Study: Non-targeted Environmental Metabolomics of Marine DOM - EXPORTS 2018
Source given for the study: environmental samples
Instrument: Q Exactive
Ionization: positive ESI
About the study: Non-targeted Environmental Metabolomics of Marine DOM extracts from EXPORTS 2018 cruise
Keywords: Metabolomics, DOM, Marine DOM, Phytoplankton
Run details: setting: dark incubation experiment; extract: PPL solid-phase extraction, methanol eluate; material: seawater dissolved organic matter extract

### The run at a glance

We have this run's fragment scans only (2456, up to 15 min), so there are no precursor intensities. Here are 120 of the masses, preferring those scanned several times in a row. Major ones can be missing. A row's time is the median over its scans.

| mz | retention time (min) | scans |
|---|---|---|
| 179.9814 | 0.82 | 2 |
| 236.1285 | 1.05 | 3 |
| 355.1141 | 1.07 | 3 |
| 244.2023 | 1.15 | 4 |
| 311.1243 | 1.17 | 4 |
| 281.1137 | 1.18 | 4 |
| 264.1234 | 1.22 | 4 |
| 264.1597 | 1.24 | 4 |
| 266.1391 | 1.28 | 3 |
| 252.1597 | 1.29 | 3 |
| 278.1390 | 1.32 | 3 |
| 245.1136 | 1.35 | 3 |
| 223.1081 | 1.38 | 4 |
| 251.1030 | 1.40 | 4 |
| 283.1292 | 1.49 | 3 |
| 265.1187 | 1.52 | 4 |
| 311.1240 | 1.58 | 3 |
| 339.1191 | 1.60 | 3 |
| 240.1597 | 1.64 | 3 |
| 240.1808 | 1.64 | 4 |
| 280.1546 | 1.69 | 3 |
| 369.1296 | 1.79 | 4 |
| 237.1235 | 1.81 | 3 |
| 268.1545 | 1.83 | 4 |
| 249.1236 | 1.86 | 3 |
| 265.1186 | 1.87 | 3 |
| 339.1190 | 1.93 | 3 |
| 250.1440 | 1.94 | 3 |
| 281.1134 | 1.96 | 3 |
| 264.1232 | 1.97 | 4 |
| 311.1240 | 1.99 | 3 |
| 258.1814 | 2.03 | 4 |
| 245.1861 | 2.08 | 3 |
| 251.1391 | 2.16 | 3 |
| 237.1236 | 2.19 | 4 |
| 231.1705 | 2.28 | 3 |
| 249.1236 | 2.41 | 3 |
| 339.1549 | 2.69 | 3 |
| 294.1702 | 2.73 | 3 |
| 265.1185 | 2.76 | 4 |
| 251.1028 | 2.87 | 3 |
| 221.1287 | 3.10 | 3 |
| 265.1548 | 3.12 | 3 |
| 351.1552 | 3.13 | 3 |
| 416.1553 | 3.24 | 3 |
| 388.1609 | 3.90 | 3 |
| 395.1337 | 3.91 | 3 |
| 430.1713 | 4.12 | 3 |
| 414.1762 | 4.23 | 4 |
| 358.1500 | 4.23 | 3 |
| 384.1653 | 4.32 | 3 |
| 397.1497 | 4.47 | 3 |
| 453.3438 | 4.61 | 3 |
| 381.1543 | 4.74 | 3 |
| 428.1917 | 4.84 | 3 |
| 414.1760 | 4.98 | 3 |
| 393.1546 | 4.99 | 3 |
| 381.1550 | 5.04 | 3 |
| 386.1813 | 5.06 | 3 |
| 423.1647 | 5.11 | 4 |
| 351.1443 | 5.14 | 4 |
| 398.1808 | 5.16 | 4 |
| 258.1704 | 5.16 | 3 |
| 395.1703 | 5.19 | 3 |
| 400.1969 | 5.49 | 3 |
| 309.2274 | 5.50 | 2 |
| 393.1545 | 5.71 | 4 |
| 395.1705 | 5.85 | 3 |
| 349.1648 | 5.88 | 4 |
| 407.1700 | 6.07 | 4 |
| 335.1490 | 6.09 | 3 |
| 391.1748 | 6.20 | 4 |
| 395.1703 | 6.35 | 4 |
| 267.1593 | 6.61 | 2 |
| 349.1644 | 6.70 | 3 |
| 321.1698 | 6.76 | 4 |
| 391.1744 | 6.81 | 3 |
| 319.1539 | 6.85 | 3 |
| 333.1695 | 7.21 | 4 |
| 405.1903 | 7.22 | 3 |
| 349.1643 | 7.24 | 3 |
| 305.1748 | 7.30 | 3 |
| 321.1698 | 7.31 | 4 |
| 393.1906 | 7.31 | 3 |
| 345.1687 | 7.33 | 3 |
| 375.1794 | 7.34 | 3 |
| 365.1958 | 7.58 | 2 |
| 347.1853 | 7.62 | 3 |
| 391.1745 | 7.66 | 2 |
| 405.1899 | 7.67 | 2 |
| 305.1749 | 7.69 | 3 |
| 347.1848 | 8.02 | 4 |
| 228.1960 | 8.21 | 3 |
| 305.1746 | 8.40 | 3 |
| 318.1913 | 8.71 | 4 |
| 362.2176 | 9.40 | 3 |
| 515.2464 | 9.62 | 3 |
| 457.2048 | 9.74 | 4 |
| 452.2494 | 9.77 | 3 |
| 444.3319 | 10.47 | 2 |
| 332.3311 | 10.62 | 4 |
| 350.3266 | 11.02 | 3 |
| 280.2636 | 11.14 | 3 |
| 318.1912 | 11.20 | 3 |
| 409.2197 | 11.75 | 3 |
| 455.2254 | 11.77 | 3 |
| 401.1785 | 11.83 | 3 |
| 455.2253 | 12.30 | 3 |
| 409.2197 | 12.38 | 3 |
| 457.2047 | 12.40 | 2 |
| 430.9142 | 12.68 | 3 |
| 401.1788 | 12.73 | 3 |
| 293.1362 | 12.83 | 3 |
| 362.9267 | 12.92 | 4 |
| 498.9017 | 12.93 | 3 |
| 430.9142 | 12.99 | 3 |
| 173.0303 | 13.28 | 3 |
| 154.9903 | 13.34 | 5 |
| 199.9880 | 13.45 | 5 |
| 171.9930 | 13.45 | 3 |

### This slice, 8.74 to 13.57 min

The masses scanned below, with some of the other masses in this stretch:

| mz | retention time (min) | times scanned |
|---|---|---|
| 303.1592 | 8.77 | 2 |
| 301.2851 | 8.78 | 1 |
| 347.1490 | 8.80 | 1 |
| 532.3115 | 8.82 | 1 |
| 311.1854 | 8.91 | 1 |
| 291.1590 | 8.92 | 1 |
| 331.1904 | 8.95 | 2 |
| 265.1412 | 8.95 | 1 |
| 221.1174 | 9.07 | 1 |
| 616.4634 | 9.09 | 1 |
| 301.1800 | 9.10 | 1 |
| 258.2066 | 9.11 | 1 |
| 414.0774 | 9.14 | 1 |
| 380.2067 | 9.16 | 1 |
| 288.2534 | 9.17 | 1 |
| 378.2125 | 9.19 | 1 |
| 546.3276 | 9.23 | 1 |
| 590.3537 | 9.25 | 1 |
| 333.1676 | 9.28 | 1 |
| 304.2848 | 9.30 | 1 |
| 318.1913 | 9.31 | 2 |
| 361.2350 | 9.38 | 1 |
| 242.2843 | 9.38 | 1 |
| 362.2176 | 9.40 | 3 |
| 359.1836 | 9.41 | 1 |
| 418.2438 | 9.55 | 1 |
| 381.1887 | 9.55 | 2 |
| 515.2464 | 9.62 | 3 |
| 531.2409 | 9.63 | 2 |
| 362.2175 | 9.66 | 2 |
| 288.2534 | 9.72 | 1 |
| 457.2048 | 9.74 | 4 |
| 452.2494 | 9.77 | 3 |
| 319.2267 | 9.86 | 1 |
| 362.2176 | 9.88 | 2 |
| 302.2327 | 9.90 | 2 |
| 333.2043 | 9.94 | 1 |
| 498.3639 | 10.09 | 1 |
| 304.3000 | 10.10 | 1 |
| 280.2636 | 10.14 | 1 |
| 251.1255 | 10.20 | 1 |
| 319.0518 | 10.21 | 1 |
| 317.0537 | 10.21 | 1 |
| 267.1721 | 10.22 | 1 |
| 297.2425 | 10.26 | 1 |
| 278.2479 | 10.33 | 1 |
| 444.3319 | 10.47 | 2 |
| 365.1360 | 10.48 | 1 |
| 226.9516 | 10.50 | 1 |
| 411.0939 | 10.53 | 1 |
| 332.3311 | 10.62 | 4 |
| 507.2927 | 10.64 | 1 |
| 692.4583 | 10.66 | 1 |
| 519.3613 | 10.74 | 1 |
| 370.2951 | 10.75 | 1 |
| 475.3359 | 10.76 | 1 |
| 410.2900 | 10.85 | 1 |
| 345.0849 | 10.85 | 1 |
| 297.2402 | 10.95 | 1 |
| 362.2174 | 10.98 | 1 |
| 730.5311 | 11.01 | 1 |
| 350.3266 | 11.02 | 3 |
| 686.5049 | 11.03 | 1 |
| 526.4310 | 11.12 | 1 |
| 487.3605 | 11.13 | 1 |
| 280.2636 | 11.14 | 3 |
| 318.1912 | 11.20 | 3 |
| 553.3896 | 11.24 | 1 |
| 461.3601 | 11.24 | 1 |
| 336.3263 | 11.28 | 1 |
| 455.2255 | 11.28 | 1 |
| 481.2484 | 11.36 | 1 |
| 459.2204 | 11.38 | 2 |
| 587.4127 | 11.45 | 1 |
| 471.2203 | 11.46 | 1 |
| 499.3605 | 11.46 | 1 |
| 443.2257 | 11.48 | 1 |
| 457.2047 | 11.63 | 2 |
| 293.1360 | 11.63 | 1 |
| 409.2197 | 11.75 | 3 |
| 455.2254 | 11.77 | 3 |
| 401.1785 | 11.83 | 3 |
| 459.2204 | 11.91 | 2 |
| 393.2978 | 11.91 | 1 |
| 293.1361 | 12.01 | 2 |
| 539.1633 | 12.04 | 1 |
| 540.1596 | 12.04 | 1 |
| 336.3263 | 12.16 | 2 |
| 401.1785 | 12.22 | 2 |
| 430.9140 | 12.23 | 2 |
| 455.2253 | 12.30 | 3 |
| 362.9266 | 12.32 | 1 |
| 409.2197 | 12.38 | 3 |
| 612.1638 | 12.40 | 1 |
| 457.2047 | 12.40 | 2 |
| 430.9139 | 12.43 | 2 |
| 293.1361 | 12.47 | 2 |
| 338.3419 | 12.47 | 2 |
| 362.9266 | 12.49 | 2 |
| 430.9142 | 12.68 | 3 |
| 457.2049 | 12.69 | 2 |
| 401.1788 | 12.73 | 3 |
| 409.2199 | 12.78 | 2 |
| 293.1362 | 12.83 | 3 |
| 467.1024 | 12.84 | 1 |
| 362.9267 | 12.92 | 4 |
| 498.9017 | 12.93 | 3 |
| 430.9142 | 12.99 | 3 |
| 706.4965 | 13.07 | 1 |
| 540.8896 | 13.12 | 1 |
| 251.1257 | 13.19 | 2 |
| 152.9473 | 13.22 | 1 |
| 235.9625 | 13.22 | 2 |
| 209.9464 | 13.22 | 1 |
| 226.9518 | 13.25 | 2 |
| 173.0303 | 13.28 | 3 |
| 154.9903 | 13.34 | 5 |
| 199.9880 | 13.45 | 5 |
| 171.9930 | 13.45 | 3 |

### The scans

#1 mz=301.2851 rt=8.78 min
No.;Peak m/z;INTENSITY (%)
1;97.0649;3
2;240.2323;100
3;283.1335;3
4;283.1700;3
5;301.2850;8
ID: Ion C17H37N2O2+, likely [M+H]+ of C17H36N2O2; structure open.
Candidates for C17H36N2O2 [M+H]+, with the chance of each:
- lauramidopropyl dimethylamine oxide, CCCCCCCCCCCC(=O)NCCC[N+](C)(C)[O-] (49%)
- other (51%)

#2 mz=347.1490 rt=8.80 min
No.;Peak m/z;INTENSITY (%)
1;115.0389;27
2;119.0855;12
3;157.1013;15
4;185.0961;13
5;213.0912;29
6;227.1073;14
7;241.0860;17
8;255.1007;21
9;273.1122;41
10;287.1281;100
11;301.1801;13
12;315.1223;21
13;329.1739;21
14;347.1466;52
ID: Mass differences fit CH4O to 315.1223, C2H4O2 to 287.1281, C6H10O5 to 185.0961. Best ion formula, uncertain: C19H23O6+.

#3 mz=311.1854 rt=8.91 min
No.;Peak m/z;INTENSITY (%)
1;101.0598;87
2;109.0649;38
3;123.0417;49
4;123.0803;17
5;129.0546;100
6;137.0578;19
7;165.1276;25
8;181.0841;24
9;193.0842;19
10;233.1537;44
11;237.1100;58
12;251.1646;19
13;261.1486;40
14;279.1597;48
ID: Mass differences fit CH4O to 279.1597, C2H4O2 to 251.1646, C6H10O4 to 165.1276. Ion C17H27O5+, likely [M+H]+ of C17H26O5; structure open.

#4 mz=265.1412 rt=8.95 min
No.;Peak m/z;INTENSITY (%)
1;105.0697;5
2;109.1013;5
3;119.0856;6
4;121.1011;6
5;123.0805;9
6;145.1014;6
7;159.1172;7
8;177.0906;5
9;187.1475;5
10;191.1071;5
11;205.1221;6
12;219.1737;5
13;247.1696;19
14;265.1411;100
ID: Best ion formula, uncertain: C13H22NaO4+.

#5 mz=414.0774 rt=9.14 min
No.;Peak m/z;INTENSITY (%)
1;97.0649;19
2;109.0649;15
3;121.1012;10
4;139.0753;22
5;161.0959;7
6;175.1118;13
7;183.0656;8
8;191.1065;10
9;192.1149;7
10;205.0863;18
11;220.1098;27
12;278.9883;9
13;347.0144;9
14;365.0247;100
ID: Small ions: 161.0959 C11H13O+, 139.0753 C8H11O2+, 121.1012 C9H13+, 109.0649 C7H9O+, 97.0649 C6H9O+. Formula: undetermined. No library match.

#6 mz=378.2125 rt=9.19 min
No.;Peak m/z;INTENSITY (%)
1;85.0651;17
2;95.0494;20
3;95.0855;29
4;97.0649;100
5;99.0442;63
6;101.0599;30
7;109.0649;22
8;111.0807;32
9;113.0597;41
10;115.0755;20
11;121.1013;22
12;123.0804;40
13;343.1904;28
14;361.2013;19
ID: Best ion formula, uncertain: C17H32NO8+.

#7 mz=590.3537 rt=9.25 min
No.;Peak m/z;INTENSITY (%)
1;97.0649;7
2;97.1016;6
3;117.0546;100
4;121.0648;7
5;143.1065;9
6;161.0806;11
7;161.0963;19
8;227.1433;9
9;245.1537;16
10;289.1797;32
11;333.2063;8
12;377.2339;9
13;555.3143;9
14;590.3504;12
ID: Ion C29H52NO11+, likely [M+NH4]+ of C29H48O11; structure open.

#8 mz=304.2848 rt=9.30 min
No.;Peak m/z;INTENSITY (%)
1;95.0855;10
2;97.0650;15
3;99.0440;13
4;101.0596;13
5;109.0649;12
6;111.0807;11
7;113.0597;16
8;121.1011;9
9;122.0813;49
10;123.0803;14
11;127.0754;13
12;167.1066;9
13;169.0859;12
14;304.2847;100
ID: Best ion formula, uncertain: C17H38NO3+.

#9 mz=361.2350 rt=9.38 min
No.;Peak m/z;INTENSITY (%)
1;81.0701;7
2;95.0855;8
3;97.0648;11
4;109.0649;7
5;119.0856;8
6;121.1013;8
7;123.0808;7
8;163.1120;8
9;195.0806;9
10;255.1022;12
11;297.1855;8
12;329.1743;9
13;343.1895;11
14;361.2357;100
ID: Best ion formula, uncertain: C20H34NaO4+.

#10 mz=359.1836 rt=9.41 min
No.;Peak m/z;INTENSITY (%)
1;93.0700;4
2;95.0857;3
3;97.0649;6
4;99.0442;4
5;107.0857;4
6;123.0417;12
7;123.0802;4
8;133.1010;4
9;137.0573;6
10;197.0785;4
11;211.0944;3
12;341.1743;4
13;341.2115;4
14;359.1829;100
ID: Best ion formula, uncertain: C19H28NaO5+. This ion alone may not settle the call.

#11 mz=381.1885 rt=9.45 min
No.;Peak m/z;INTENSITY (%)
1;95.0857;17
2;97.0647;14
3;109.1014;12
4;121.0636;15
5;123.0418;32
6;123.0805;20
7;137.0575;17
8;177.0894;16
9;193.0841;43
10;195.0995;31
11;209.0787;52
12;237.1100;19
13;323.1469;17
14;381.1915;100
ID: Small ions: 109.1014 C8H13+, 97.0647 C6H9O+, 95.0857 C7H11+. Formula: undetermined. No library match.

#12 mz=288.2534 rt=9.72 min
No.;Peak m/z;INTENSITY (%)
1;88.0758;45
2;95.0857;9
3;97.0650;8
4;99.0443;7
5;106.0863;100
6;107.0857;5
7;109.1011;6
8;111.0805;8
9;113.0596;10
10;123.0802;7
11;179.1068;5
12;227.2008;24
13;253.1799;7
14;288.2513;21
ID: Level 3: C16H33NO3 | [M+H]+ | Lauryl diethanolamide or isomer | CCCCCCCCCCCC(=O)N(CCO)CCO Chain, branch and double-bond positions are not determined. Compound class: Fatty Acyls.

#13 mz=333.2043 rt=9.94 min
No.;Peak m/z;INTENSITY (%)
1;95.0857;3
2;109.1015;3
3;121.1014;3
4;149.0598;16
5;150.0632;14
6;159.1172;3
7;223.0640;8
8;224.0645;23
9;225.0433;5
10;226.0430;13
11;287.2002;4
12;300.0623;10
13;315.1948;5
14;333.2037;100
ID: Mass differences fit H2O to 315.1948. Best ion formula, uncertain: C18H30NaO4+. This ion alone may not settle the call.

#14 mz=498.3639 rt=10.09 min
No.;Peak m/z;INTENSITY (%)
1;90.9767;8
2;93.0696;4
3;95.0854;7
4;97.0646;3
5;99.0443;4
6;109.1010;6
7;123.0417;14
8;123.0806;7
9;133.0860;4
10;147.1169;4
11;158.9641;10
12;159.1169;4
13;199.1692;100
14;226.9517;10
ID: [M+NH4]+ of C24H48O9; best candidate, uncertain: CCCCCCCCCC(=O)OCCOCCOCCOCCOCCOCCOCCO. Class: Fatty Acyls.
Candidates for C24H48O9 [M+NH4]+, with the chance of each:
- CCCCCCCCCC(=O)OCCOCCOCCOCCOCCOCCOCCO (56%)
- other (44%)

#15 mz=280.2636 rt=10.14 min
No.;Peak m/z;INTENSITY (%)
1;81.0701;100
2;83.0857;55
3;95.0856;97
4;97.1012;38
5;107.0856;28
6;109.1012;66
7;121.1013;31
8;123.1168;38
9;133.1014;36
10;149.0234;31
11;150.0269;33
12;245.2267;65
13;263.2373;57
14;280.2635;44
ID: Mass differences fit NH3 to 263.2373, H2O + NH3 to 245.2267. Likely the lipid FA 18:2 amide (C18H33NO, [M+H]+).

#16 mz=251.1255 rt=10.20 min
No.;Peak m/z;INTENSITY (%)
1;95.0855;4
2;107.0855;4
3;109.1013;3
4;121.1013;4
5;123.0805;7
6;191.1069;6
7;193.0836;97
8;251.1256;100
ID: Best ion formula, uncertain: C12H20NaO4+.

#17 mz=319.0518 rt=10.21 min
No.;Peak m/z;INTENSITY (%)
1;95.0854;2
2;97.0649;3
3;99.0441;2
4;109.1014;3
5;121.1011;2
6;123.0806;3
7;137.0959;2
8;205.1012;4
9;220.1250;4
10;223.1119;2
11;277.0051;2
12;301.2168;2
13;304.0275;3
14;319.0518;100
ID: Mass differences fit C3H6 to 277.0051. Small ions: 109.1014 C8H13+, 99.0441 C5H7O2+, 97.0649 C6H9O+, 95.0854 C7H11+. Formula: undetermined. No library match.

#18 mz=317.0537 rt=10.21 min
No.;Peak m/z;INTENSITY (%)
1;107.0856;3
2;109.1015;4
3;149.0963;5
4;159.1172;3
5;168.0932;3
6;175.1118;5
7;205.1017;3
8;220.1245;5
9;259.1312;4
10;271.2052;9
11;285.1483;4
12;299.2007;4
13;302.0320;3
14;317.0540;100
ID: Small ions: 109.1015 C8H13+, 107.0856 C8H11+. Formula: undetermined. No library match.

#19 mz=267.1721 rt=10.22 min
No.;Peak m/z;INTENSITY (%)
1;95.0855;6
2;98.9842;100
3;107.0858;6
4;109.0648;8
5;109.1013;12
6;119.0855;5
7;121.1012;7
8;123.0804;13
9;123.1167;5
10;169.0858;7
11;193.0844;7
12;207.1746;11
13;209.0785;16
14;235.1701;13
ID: Best ion formula, uncertain: C12H28O4P+. Class: Organic phosphoric acids and derivatives.
Candidates for C12H27O4P [M+H]+, with the chance of each:
- Tributyl phosphate, CCCCOP(=O)(OCCCC)OCCCC (32%)
- other (68%)

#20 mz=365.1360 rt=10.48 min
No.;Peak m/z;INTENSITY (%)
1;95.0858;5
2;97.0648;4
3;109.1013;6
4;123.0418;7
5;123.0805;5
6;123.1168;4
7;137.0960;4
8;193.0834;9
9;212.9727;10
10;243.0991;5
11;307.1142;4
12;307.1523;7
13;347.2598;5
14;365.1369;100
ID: Ion C20H22NaO5+, likely [M+Na]+ of C20H22O5; structure open.

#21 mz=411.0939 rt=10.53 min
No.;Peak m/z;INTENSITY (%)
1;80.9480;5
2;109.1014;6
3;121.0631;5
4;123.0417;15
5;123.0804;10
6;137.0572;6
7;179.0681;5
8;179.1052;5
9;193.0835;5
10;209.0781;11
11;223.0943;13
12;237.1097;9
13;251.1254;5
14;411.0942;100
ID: Small ions: 109.1014 C8H13+. Formula: undetermined. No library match.

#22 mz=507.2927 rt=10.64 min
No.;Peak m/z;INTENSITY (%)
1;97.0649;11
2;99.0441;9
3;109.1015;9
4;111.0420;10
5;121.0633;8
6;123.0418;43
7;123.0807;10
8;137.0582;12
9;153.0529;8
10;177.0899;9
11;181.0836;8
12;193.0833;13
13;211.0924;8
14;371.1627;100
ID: Best ion formula, uncertain: C26H44NaO8+. This ion alone may not settle the call.

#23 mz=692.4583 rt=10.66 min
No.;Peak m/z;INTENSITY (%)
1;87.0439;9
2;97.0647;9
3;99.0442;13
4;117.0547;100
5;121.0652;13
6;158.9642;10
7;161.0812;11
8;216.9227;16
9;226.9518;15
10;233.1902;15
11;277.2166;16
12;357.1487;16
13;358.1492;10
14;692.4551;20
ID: Ion C35H66NO12+, likely [M+NH4]+ of C35H62O12; structure open. Class: Benzene and substituted derivatives. This scan alone may not settle the call.
Candidates for C35H62O12 [M+NH4]+, with the chance of each:
- COC(=O)COCCOCCOCCOCCOCCOCCOCCOCCOCCOc1ccc(C(C)(C)CC(C)(C)C)cc1 (in silico) (18%)
- CCCCCCCCc1ccc(OCCOCCOCCOCCOCCOCCOCCOCCOCCOCC(=O)OC)cc1 (6%)
- other (76%)

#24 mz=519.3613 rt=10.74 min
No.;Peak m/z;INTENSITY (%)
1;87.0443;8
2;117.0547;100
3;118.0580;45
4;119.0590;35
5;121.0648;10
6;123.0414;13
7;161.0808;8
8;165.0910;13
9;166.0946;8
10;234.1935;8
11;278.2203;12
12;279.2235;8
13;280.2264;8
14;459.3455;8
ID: Small ions: 165.0910 C10H13O2+, 161.0808 C7H13O4+, 121.0648 C8H9O+, 117.0547 C5H9O3+, 87.0443 C4H7O2+. Formula: undetermined. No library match.

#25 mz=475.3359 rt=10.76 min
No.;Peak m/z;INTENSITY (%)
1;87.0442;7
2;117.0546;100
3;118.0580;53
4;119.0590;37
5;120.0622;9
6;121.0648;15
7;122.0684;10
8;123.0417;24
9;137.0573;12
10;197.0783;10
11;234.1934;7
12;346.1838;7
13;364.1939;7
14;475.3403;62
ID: Small ions: 121.0648 C8H9O+, 117.0546 C5H9O3+, 87.0442 C4H7O2+. Formula: undetermined. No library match.

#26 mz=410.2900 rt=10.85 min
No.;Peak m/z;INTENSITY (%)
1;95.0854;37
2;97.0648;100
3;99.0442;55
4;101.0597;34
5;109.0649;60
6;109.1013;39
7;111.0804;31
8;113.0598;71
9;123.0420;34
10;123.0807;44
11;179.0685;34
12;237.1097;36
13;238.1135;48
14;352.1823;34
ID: Best ion formula, uncertain: C23H40NO5+. This ion alone may not settle the call.

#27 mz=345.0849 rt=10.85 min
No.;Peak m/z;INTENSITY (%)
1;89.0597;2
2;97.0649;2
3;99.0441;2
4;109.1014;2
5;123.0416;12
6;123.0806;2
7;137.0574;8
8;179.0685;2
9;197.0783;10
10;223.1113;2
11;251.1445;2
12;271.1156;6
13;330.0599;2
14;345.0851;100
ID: Small ions: 109.1014 C8H13+, 99.0441 C5H7O2+, 97.0649 C6H9O+, 89.0597 C4H9O2+. Commonly read as 89.0597 (polyethylene glycol unit), though other structures fit. Formula: undetermined. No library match.

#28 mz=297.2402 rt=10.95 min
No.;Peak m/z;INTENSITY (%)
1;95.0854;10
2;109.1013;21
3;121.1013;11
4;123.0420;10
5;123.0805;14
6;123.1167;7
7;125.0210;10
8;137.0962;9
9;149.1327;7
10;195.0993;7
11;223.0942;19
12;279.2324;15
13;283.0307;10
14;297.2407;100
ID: Small ions: 95.0854 C7H11+. Formula: undetermined. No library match.

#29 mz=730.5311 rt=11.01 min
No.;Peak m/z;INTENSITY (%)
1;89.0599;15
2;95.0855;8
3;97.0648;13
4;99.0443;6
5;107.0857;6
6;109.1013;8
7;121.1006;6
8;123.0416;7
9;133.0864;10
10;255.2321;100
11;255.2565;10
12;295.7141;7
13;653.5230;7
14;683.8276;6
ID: Tentatively CCCCCCCCCCCCCC(=O)OCCOCCOCCOCCOCCOCCOCCOCCOCCOCCOCCO or a related isomer (C36H72O13, [M+NH4]+).

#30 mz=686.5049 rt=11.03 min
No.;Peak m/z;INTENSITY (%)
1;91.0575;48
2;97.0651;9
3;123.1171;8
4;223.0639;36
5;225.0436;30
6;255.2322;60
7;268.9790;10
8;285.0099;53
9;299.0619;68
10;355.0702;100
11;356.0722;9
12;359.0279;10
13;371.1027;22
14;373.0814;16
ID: Likely siloxane background ion.

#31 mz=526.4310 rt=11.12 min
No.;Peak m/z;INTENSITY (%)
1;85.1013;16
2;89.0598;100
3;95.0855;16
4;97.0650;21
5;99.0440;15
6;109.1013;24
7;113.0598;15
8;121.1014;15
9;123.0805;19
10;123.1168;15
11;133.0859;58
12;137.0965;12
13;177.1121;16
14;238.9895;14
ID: Ion C27H60NO8+, likely [M+NH4]+ of C27H56O8; structure open.
Candidates for C27H56O8 [M+NH4]+, with the chance of each:
- CCCCCCCCCCCCCOCCOCCOCCOCCOCCOCCOCCO (31%)
- CC(C)CCCCCCCCCCOCCOCCOCCOCCOCCOCCOCCO (6%)
- other (63%)

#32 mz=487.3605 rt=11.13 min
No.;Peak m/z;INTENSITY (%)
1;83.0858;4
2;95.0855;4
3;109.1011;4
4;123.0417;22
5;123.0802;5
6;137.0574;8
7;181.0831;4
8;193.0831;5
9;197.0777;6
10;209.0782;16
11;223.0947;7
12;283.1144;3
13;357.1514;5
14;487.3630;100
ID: Best ion formula, uncertain: C25H52NaO7+. This ion alone may not settle the call.

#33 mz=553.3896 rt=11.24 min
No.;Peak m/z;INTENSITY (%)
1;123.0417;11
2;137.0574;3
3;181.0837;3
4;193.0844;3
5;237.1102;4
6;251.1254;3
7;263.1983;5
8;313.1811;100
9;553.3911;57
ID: Best ion formula, uncertain: C30H58NaO5S+.

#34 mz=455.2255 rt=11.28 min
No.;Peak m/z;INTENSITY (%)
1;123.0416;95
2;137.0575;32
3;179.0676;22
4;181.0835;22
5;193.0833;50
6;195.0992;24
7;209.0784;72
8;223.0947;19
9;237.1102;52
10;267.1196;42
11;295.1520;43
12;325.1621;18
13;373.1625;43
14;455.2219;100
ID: Formula candidates: C21H36NaO9+, score 0.24. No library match.

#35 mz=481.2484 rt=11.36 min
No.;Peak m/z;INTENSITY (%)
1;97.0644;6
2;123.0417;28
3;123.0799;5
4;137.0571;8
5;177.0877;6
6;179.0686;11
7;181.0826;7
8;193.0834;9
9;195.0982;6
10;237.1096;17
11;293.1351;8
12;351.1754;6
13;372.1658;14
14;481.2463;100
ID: Small ions: 97.0644 C6H9O+. Formula: undetermined. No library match.

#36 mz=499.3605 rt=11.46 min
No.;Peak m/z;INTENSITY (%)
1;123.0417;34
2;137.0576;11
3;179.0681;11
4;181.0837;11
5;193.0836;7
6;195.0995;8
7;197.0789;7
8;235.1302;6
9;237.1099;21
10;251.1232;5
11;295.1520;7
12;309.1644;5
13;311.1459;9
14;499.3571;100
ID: Formula candidates: C26H52NaO7+, score 0.17. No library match.

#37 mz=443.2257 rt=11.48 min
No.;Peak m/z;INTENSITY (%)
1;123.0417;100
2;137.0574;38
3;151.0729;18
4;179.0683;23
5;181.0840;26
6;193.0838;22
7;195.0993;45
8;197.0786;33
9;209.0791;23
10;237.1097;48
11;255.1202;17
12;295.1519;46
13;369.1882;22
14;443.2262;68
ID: Ion C20H36NaO9+, likely [M+Na]+ of C20H36O9; structure open.

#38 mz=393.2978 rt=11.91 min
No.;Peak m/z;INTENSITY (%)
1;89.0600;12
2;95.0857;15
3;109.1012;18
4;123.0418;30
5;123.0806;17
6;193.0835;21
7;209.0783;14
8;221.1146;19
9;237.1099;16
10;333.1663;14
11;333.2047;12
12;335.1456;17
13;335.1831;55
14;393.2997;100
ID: Small ions: 109.1012 C8H13+, 95.0857 C7H11+, 89.0600 C4H9O2+. Commonly read as 89.0600 (polyethylene glycol unit), though other structures fit. Formula: undetermined. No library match.

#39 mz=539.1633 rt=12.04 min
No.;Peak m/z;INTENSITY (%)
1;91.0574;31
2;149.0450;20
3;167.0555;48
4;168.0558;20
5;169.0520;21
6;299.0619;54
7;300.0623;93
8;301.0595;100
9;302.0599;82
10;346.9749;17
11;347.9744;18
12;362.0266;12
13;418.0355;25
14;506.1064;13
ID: Small ions: 168.0558 C10H6N3+, 149.0450 C5H9O5+. Formula: undetermined. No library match.

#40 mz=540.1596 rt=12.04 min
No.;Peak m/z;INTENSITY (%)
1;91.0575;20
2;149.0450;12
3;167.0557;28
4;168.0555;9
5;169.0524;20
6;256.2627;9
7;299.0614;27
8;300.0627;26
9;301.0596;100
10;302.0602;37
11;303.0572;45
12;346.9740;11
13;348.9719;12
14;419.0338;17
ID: Small ions: 168.0555 C10H6N3+, 149.0450 C5H9O5+. Formula: undetermined. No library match.

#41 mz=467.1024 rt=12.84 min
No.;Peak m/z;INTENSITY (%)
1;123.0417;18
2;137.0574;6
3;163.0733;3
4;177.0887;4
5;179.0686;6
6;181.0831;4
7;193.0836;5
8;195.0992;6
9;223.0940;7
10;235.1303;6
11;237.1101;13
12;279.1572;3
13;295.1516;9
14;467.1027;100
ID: Formula: undetermined. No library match.

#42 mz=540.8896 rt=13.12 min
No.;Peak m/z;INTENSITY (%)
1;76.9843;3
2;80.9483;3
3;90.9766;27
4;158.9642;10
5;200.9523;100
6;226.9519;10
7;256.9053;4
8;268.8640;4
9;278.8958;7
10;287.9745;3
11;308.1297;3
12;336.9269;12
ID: Likely inorganic or metal-containing ion.

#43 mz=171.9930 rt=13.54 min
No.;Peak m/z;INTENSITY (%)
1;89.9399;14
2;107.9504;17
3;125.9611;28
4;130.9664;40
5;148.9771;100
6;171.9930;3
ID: Likely inorganic or metal-containing ion.

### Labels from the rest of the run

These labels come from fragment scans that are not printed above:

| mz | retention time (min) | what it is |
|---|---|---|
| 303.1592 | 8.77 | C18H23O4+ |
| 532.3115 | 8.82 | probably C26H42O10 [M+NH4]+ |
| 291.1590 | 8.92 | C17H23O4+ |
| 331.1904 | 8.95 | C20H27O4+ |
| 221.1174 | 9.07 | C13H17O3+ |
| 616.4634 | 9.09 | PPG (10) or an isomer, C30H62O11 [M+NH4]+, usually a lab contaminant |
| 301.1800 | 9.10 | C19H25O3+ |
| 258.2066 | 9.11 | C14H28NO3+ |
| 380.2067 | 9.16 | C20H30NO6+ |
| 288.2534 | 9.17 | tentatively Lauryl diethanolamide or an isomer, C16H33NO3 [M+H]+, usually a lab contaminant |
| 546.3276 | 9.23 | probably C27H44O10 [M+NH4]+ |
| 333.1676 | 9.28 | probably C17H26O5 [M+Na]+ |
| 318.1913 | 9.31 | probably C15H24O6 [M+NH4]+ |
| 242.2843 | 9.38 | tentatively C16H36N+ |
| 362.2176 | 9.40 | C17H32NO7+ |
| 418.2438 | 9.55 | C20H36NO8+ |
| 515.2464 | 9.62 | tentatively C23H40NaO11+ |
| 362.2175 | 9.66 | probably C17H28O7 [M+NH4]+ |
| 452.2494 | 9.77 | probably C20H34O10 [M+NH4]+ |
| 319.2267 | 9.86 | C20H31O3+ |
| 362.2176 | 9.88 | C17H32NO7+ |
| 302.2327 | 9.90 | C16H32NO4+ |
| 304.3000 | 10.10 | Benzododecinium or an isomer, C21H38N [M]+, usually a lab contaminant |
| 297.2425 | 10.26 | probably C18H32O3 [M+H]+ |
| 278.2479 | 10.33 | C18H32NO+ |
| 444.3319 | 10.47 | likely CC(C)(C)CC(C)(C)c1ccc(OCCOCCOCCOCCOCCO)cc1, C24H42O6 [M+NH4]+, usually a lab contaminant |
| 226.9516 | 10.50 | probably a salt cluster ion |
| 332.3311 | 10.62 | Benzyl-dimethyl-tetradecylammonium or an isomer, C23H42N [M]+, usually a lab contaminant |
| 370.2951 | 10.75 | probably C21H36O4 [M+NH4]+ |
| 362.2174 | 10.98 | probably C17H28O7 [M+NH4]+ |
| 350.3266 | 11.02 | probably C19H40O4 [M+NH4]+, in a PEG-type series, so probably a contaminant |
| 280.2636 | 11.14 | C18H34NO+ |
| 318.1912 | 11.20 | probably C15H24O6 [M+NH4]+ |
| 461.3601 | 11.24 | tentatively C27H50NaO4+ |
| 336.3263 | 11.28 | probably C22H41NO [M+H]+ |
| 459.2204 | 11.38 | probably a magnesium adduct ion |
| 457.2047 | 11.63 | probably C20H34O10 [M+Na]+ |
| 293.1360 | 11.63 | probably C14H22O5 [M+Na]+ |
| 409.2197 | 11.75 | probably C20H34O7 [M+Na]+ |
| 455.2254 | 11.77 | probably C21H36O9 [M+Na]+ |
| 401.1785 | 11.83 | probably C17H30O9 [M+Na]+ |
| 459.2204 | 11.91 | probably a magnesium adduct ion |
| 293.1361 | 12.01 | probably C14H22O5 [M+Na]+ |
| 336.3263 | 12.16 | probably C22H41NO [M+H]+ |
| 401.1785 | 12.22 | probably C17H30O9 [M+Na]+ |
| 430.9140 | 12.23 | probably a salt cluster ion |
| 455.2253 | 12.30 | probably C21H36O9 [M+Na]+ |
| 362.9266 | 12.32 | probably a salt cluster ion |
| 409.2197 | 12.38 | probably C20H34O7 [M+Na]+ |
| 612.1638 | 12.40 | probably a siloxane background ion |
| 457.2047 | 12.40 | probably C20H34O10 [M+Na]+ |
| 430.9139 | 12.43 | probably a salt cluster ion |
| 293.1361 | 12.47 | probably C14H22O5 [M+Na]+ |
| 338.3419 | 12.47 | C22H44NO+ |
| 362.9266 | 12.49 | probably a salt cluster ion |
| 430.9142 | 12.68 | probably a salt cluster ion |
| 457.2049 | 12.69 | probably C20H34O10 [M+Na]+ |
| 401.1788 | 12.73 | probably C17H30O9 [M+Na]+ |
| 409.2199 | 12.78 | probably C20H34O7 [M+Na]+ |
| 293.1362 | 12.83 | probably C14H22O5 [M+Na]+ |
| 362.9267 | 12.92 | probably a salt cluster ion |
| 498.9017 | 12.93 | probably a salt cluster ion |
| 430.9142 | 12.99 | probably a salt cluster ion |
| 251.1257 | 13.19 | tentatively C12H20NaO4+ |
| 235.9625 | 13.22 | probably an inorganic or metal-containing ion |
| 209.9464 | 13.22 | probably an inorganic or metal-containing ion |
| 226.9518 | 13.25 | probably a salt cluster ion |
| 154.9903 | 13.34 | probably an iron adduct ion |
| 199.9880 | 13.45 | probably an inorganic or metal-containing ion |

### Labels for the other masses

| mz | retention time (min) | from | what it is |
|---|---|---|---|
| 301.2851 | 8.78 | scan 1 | probably C17H36N2O2 [M+H]+ |
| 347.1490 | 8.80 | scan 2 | tentatively C19H23O6+ |
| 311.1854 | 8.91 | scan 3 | probably C17H26O5 [M+H]+ |
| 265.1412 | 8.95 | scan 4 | tentatively C13H22NaO4+ |
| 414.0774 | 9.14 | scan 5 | unlabelled |
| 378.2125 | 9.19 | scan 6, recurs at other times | tentatively C17H32NO8+ (perhaps background, or a peak's tail) |
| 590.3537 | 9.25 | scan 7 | probably C29H48O11 [M+NH4]+ |
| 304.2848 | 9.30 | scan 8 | tentatively C17H38NO3+ |
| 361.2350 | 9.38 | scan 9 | tentatively C20H34NaO4+ |
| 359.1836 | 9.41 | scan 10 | tentatively C19H28NaO5+ |
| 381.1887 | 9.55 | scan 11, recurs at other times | unlabelled (perhaps background, or a peak's tail) |
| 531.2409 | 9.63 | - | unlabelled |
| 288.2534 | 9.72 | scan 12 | tentatively Lauryl diethanolamide or an isomer, C16H33NO3 [M+H]+, usually a lab contaminant |
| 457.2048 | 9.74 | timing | probably [M+Na]+ of the molecule that gives 452.2494 (C20H34O10) |
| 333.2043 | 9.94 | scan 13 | tentatively C18H30NaO4+ |
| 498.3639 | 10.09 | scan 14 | tentatively CCCCCCCCCC(=O)OCCOCCOCCOCCOCCOCCOCCO, C24H48O9 [M+NH4]+, usually a lab contaminant |
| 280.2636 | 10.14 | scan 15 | likely FA 18:2 amide, C18H33NO [M+H]+ |
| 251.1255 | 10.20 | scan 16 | tentatively C12H20NaO4+ |
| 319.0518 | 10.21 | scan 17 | unlabelled |
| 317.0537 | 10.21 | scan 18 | unlabelled |
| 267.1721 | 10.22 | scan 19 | tentatively C12H28O4P+ |
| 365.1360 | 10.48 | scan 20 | probably C20H22O5 [M+Na]+ |
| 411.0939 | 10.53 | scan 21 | unlabelled |
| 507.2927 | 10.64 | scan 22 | tentatively C26H44NaO8+ |
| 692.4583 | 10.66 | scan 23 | probably C35H62O12 [M+NH4]+, in a PEG-type series, so probably a contaminant |
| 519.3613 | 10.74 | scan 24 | unlabelled |
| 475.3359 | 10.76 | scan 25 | unlabelled |
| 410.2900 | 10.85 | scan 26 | tentatively C23H40NO5+ |
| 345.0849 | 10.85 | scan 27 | unlabelled |
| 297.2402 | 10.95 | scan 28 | unlabelled |
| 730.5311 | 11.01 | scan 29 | tentatively CCCCCCCCCCCCCC(=O)OCCOCCOCCOCCOCCOCCOCCOCCOCCOCCOCCO or an isomer, C36H72O13 [M+NH4]+, usually a lab contaminant |
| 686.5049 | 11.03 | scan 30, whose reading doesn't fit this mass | unlabelled |
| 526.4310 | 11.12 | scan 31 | probably C27H56O8 [M+NH4]+, in a PEG-type series, so probably a contaminant |
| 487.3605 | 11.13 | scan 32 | tentatively C25H52NaO7+ |
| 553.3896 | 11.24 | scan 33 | tentatively C30H58NaO5S+ |
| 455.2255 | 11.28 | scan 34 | unlabelled |
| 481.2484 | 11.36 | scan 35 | unlabelled |
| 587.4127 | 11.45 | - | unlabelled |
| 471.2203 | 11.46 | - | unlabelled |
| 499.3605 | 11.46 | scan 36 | unlabelled |
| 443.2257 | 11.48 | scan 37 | probably C20H36O9 [M+Na]+ |
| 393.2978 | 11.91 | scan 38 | unlabelled |
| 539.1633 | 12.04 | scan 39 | unlabelled |
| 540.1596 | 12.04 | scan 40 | unlabelled |
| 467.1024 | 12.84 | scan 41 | unlabelled |
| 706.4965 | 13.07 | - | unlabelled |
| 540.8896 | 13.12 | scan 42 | probably an inorganic or metal-containing ion |
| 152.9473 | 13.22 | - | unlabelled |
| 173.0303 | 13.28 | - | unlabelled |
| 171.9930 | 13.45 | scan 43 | probably an inorganic or metal-containing ion |

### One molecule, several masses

- At 9.77 min, 2 masses probably come from one molecule, C20H34O10: 452.2494 [M+NH4]+ and 457.2048 [M+Na]+.